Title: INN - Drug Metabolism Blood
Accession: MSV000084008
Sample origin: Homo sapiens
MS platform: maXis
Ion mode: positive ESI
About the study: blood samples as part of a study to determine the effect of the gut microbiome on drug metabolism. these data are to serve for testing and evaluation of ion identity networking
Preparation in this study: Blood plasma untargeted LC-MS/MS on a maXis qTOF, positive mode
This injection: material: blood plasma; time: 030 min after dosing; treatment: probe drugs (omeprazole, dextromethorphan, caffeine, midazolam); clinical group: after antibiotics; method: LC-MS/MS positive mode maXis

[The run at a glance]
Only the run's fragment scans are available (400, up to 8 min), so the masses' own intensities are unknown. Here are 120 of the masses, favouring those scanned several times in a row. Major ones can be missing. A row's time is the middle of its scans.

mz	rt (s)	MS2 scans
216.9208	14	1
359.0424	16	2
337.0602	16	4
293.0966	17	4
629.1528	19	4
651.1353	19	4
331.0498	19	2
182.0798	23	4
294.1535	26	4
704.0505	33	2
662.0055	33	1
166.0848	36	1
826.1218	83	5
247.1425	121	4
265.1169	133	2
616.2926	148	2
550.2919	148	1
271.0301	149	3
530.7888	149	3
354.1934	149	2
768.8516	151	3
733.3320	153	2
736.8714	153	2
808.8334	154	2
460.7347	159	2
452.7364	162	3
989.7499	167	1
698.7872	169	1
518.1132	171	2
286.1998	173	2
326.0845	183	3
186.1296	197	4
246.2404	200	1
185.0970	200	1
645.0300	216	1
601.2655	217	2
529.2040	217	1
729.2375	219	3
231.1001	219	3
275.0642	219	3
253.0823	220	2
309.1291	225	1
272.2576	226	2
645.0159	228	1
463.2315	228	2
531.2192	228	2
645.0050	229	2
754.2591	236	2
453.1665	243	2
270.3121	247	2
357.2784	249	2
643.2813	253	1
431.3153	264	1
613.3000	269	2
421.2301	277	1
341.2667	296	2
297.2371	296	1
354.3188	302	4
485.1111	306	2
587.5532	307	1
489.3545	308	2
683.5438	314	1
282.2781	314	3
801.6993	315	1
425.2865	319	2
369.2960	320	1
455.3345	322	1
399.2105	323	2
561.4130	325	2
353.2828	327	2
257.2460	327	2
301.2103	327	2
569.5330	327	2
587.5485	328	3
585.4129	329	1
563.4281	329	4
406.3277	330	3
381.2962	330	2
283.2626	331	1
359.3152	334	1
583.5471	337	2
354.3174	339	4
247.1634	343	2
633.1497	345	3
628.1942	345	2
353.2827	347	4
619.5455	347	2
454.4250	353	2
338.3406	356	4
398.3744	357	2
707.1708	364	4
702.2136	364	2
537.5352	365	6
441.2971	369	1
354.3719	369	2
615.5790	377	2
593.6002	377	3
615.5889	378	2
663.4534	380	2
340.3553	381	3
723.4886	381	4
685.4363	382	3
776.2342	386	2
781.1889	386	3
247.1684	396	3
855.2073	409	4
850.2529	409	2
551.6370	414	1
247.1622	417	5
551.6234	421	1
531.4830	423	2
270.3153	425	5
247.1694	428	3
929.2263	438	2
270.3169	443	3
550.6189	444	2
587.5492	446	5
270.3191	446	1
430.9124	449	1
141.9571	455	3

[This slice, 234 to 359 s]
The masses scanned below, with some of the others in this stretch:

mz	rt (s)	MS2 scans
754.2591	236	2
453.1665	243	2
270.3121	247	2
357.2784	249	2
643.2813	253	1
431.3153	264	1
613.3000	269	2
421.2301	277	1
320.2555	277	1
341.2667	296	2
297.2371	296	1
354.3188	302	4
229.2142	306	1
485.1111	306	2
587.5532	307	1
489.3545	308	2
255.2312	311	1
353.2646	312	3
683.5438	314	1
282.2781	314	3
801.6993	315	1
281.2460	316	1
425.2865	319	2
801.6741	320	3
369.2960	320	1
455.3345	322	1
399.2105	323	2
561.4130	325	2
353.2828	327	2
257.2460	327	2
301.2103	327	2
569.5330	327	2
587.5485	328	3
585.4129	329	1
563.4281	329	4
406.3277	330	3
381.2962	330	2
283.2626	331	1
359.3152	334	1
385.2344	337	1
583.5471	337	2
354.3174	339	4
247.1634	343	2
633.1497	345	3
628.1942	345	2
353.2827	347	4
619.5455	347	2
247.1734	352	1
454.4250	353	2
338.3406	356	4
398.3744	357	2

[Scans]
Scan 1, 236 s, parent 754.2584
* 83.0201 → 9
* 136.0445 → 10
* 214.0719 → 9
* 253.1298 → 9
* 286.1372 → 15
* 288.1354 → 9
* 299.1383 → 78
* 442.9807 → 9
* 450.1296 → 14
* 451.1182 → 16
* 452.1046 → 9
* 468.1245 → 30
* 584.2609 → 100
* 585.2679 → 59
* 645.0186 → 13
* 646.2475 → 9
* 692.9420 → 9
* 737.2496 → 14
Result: Formula candidates: C34H44NO18+, score 0.19.

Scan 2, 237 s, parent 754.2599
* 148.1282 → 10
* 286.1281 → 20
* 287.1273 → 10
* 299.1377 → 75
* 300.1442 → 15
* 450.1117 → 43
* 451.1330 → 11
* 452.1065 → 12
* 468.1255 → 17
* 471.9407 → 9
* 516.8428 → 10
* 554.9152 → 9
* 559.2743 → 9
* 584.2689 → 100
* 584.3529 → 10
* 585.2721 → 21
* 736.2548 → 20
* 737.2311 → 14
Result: Formula candidates: C40H40N3O12+, score 0.29. Neutral losses: NH3 to 737.2311, H2O to 736.2548.

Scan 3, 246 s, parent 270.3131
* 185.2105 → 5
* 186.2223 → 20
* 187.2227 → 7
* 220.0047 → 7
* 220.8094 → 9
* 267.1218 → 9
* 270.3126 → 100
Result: Ion formula C18H40N+; adduct and structure open. This scan alone may not settle the call.

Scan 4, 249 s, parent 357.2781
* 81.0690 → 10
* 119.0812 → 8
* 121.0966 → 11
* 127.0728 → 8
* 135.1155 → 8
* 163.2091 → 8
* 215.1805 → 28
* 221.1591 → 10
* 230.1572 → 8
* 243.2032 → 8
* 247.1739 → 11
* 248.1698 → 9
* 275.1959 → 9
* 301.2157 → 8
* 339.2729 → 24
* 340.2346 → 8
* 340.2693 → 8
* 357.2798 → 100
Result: Ion formula probably C24H37O2+.

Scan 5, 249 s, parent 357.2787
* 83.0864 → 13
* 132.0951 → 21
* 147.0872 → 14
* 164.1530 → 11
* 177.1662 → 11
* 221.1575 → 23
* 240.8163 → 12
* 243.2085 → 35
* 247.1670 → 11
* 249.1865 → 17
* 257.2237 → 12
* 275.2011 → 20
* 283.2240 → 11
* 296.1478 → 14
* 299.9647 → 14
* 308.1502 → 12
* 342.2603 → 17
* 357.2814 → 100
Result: Ion formula C24H37O2+; adduct and structure open. This scan alone may not settle the call.

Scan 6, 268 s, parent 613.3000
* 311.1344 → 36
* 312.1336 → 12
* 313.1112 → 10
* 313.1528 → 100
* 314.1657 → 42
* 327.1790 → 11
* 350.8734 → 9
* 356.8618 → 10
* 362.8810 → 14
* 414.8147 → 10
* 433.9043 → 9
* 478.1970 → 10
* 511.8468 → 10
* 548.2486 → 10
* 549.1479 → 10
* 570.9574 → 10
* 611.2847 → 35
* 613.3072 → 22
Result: Ion formula probably C33H42N4NaO6+.

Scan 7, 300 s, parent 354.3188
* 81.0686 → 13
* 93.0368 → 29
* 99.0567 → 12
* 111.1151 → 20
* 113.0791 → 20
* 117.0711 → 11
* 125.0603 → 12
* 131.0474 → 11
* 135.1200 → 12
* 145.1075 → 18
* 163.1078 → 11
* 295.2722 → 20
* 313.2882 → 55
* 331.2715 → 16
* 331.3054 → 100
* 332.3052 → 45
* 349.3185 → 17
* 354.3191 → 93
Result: By mass alone: 111.1151 C8H15+, 99.0567 C4H7N2O+.

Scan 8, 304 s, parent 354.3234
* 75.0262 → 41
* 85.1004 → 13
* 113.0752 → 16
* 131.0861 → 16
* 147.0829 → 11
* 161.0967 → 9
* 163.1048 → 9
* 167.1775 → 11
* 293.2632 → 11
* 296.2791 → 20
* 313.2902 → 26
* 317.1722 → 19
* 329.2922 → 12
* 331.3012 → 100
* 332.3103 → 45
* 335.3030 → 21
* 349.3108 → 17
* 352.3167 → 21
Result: By mass alone: 85.1004 C6H13+.

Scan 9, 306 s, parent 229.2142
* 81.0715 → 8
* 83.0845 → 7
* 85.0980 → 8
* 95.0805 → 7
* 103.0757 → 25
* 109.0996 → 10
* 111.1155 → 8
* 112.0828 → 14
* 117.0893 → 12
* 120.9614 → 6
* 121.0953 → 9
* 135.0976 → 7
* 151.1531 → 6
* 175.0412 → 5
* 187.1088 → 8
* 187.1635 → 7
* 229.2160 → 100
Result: Ion formula C14H29O2+; adduct and structure open. This scan alone may not settle the call.

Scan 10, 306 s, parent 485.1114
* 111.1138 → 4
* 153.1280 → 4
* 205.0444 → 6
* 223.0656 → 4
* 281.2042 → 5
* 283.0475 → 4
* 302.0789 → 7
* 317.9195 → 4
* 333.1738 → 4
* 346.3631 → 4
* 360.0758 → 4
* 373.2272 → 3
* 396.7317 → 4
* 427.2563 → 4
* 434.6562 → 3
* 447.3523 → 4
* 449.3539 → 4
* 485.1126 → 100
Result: Ion formula probably C23H21F3N2NaO3S+. This ion alone may not settle the call.

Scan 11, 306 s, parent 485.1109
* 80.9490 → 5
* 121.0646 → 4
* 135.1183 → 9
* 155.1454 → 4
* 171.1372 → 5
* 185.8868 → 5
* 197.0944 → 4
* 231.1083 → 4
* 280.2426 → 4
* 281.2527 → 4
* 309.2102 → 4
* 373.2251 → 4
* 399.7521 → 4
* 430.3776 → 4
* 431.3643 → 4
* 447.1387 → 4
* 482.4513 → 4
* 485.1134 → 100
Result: Ion formula probably C23H21F3N2NaO3S+. This ion alone may not settle the call.

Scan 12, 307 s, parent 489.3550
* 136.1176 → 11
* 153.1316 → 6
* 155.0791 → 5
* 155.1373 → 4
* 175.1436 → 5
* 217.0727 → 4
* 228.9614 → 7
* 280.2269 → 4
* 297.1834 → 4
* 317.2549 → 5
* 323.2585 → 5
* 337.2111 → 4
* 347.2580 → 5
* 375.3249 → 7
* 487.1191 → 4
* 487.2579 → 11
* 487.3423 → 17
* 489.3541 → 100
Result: Ion formula probably C30H49O5+. This scan alone may not settle the call.

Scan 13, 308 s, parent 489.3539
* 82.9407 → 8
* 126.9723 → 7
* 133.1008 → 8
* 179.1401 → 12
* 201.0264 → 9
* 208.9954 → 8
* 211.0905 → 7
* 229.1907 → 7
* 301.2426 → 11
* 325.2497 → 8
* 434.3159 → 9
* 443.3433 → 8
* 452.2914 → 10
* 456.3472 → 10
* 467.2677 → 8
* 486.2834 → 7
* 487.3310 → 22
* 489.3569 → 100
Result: Ion formula probably C30H49O5+. This scan alone may not settle the call.

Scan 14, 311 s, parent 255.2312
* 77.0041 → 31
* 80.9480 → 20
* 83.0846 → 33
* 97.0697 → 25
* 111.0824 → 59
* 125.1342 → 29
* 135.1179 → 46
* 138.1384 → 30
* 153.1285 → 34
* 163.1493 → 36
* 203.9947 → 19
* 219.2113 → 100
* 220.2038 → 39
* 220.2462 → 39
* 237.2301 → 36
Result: Likely formula C16H30O2 ([M+H]+, ion C16H31O2+).

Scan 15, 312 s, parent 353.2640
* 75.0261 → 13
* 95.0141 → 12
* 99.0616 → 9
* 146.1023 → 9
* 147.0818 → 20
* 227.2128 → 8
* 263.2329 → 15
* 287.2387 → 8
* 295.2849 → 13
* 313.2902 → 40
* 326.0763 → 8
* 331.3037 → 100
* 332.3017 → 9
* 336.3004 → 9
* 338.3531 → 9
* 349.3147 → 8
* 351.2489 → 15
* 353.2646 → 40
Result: Ion formula C19H38NaO4+; adduct and structure open. This ion alone may not settle the call. Much of the strong signal is not assigned to this ion.

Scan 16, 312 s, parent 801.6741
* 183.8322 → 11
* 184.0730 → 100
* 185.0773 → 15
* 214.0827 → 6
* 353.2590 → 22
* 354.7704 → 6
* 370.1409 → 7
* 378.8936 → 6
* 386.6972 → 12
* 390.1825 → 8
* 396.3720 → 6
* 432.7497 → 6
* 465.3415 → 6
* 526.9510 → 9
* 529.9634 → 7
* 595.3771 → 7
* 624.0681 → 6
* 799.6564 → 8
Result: A weak lead: SM 41:2;O2, C46H91N2O6P, [M+H]+. The selected precursor is its M+2 isotope peak.

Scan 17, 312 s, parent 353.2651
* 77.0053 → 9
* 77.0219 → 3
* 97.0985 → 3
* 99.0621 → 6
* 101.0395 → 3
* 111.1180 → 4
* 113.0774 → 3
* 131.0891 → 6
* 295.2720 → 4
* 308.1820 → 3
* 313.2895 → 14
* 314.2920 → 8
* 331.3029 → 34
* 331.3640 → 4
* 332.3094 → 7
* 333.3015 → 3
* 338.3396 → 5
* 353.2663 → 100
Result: Ion formula C19H38NaO4+; adduct and structure open. This ion alone may not settle the call.

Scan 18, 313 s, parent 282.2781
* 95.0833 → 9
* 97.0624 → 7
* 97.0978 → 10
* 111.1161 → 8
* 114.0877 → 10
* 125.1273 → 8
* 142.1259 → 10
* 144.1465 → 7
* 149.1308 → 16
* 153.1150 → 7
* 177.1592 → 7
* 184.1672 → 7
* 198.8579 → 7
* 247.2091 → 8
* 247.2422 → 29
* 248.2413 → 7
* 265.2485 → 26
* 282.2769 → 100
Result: Likely the lipid FA 18:1 amide (C18H35NO, [M+H]+).

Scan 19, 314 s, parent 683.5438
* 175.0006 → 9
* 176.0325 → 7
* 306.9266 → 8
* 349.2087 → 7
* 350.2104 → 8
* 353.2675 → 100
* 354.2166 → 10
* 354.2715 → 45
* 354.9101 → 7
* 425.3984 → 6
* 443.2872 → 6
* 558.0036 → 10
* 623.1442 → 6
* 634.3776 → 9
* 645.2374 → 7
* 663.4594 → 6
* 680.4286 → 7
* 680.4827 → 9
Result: Ion formula C38H76NaO8+; adduct and structure open. This scan alone may not settle the call.
Fragment ions: 425.3984 = C27H53O3+

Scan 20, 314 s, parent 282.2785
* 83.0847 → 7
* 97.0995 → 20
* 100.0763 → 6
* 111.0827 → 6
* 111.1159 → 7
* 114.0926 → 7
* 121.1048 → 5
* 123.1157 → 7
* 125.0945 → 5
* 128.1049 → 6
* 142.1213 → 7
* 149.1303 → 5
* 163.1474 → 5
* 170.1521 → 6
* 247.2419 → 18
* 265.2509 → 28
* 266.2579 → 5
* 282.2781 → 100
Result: A weak lead: FA 18:1 amide, C18H35NO, [M+H]+.
Fragment ions: 282.2781 = C18H36NO+ precursor; 265.2509 = C18H33O+ (NH3 lost); 247.2419 = C18H31+ (H2O + NH3 lost); 170.1521 = C10H20NO+ (C8H16 lost); 142.1213 = C8H16NO+ (C10H20 lost); 125.0945 = C8H13O+ (C10H23N lost); 123.1157 = C9H15+ (C9H21NO lost); 114.0926 = C6H12NO+ (C12H24 lost); 111.1159 = C8H15+ (C10H21NO lost); 100.0763 = C5H10NO+ (C13H26 lost); 97.0995 = C7H13+ (C11H23NO lost); 83.0847 = C6H11+ (C12H25NO lost)

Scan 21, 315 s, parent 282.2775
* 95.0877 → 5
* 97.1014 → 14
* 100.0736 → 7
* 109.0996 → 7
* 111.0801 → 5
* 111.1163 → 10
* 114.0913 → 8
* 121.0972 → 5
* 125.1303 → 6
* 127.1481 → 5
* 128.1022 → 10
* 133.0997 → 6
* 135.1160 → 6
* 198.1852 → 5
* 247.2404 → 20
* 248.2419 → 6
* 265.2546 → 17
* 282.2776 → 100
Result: Likely the lipid FA 18:1 amide (C18H35NO, [M+H]+).
Fragment ions: 282.2776 = C18H36NO+ precursor; 265.2546 = C18H33O+ (NH3 lost); 247.2404 = C18H31+ (H2O + NH3 lost); 198.1852 = C12H24NO+ (C6H12 lost); 135.1160 = C10H15+; 133.0997 = C10H13+; 127.1481 = C9H19+ (C9H17NO lost); 114.0913 = C6H12NO+ (C12H24 lost); 111.1163 = C8H15+ (C10H21NO lost); 111.0801 = C7H11O+ (C11H25N lost); 109.0996 = C8H13+ (C10H23NO lost); 97.1014 = C7H13+ (C11H23NO lost)

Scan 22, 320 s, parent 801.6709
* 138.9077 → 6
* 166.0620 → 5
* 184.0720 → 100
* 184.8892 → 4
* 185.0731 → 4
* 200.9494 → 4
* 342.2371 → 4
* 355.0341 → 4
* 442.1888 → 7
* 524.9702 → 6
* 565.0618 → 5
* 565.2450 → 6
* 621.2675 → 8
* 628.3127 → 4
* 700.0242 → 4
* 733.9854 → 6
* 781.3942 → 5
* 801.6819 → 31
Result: A weak lead: SM 41:2;O2, C46H91N2O6P, [M+H]+. The selected precursor is its M+2 isotope peak.

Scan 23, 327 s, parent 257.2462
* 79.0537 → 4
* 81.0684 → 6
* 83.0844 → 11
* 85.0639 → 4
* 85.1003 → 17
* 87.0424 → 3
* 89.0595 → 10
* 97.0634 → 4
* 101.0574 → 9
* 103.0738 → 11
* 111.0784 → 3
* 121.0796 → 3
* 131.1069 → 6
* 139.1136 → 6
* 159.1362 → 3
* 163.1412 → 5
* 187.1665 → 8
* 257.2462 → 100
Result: Ion formula C16H33O2+; adduct and structure open.
Fragment ions: 257.2462 = C16H33O2+ precursor; 159.1362 = C9H19O2+ (C7H14 lost); 139.1136 = C9H15O+; 131.1069 = C7H15O2+ (C9H18 lost); 103.0738 = C5H11O2+ (C11H22 lost); 97.0634 = C6H9O+; 87.0424 = C4H7O2+ (C12H26 lost); 85.1003 = C6H13+ (C10H20O2 lost); 85.0639 = C5H9O+ (C11H24O lost); 83.0844 = C6H11+ (C10H22O2 lost); 81.0684 = C6H9+; 79.0537 = C6H7+
Chance of each structure for C16H32O2 [M+H]+: 0.14 Methyl pentadecanoate, CCCCCCCCCCCCCCC(=O)OC; 0.06 Palmitic acid, CCCCCCCCCCCCCCCC(=O)O; 0.80 other

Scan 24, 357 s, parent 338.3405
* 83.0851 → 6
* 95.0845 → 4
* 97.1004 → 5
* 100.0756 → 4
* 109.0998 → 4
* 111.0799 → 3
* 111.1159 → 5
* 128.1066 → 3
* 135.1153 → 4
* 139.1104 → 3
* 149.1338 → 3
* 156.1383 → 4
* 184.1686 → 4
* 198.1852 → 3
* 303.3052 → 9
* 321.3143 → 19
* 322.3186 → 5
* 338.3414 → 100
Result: [M+H]+ of FA 22:1 amide, C22H43NO; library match, given at the level the spectrum supports.
Fragment ions: 338.3414 = C22H44NO+ precursor; 321.3143 = C22H41O+ (NH3 lost); 303.3052 = C22H39+ (H2O + NH3 lost); 198.1852 = C12H24NO+ (C10H20 lost); 184.1686 = C11H22NO+ (C11H22 lost); 156.1383 = C9H18NO+ (C13H26 lost); 149.1338 = C11H17+; 139.1104 = C9H15O+ (C13H29N lost); 135.1153 = C10H15+; 128.1066 = C7H14NO+; 111.1159 = C8H15+; 111.0799 = C7H11O+; 109.0998 = C8H13+; 100.0756 = C5H10NO+; 97.1004 = C7H13+; 95.0845 = C7H11+; 83.0851 = C6H11+

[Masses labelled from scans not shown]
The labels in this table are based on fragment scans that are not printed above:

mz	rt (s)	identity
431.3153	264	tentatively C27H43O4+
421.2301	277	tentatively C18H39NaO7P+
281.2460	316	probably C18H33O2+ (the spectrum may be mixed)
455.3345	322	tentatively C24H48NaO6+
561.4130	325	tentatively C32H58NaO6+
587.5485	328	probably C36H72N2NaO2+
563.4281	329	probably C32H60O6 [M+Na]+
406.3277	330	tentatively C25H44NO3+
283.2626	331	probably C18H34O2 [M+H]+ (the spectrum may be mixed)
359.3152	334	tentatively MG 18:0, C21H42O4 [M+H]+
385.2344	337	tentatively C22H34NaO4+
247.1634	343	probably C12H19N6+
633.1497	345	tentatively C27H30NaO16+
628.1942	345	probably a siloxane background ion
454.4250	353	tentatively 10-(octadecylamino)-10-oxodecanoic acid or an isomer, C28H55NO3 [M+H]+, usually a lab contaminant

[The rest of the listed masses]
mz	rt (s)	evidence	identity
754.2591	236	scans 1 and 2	not assigned
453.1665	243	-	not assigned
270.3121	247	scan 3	probably C18H40N+
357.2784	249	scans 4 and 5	tentatively C24H37O2+
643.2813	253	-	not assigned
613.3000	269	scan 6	tentatively C33H42N4NaO6+
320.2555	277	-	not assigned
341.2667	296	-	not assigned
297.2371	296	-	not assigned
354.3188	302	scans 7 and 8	not assigned
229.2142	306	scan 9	probably C14H29O2+
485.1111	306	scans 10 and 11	tentatively C23H21F3N2NaO3S+
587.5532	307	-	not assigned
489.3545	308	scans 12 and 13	tentatively C30H49O5+
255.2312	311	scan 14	probably C16H30O2 [M+H]+
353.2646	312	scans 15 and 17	probably C19H38NaO4+ (the spectrum may be mixed)
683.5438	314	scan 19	probably C38H76NaO8+
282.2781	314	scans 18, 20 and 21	likely FA 18:1 amide, C18H35NO [M+H]+, usually a lab contaminant
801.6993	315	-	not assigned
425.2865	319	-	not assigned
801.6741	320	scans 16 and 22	perhaps an isotope peak of C46H92N2O6P+
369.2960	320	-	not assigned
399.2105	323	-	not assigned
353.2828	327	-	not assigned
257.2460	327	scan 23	C16H33O2+
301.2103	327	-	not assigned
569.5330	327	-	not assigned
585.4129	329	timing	probably [M+2Na-H]+ of the molecule that gives 563.4281 (C32H60O6)
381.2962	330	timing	probably [M+Na]+ of the molecule that gives 359.3152 (tentatively MG 18:0)
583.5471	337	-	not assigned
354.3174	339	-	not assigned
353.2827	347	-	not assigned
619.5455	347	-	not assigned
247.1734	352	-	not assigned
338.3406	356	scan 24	putatively FA 22:1 amide, C22H43NO [M+H]+, usually a lab contaminant
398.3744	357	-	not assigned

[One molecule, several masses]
- At 329 s, 2 masses probably come from one molecule, C32H60O6: 563.4281 [M+Na]+ and 585.4129 [M+2Na-H]+.
- At 334 s, 2 masses probably come from one molecule, tentatively MG 18:0 (C21H42O4): 359.3152 [M+H]+ and 381.2962 [M+Na]+.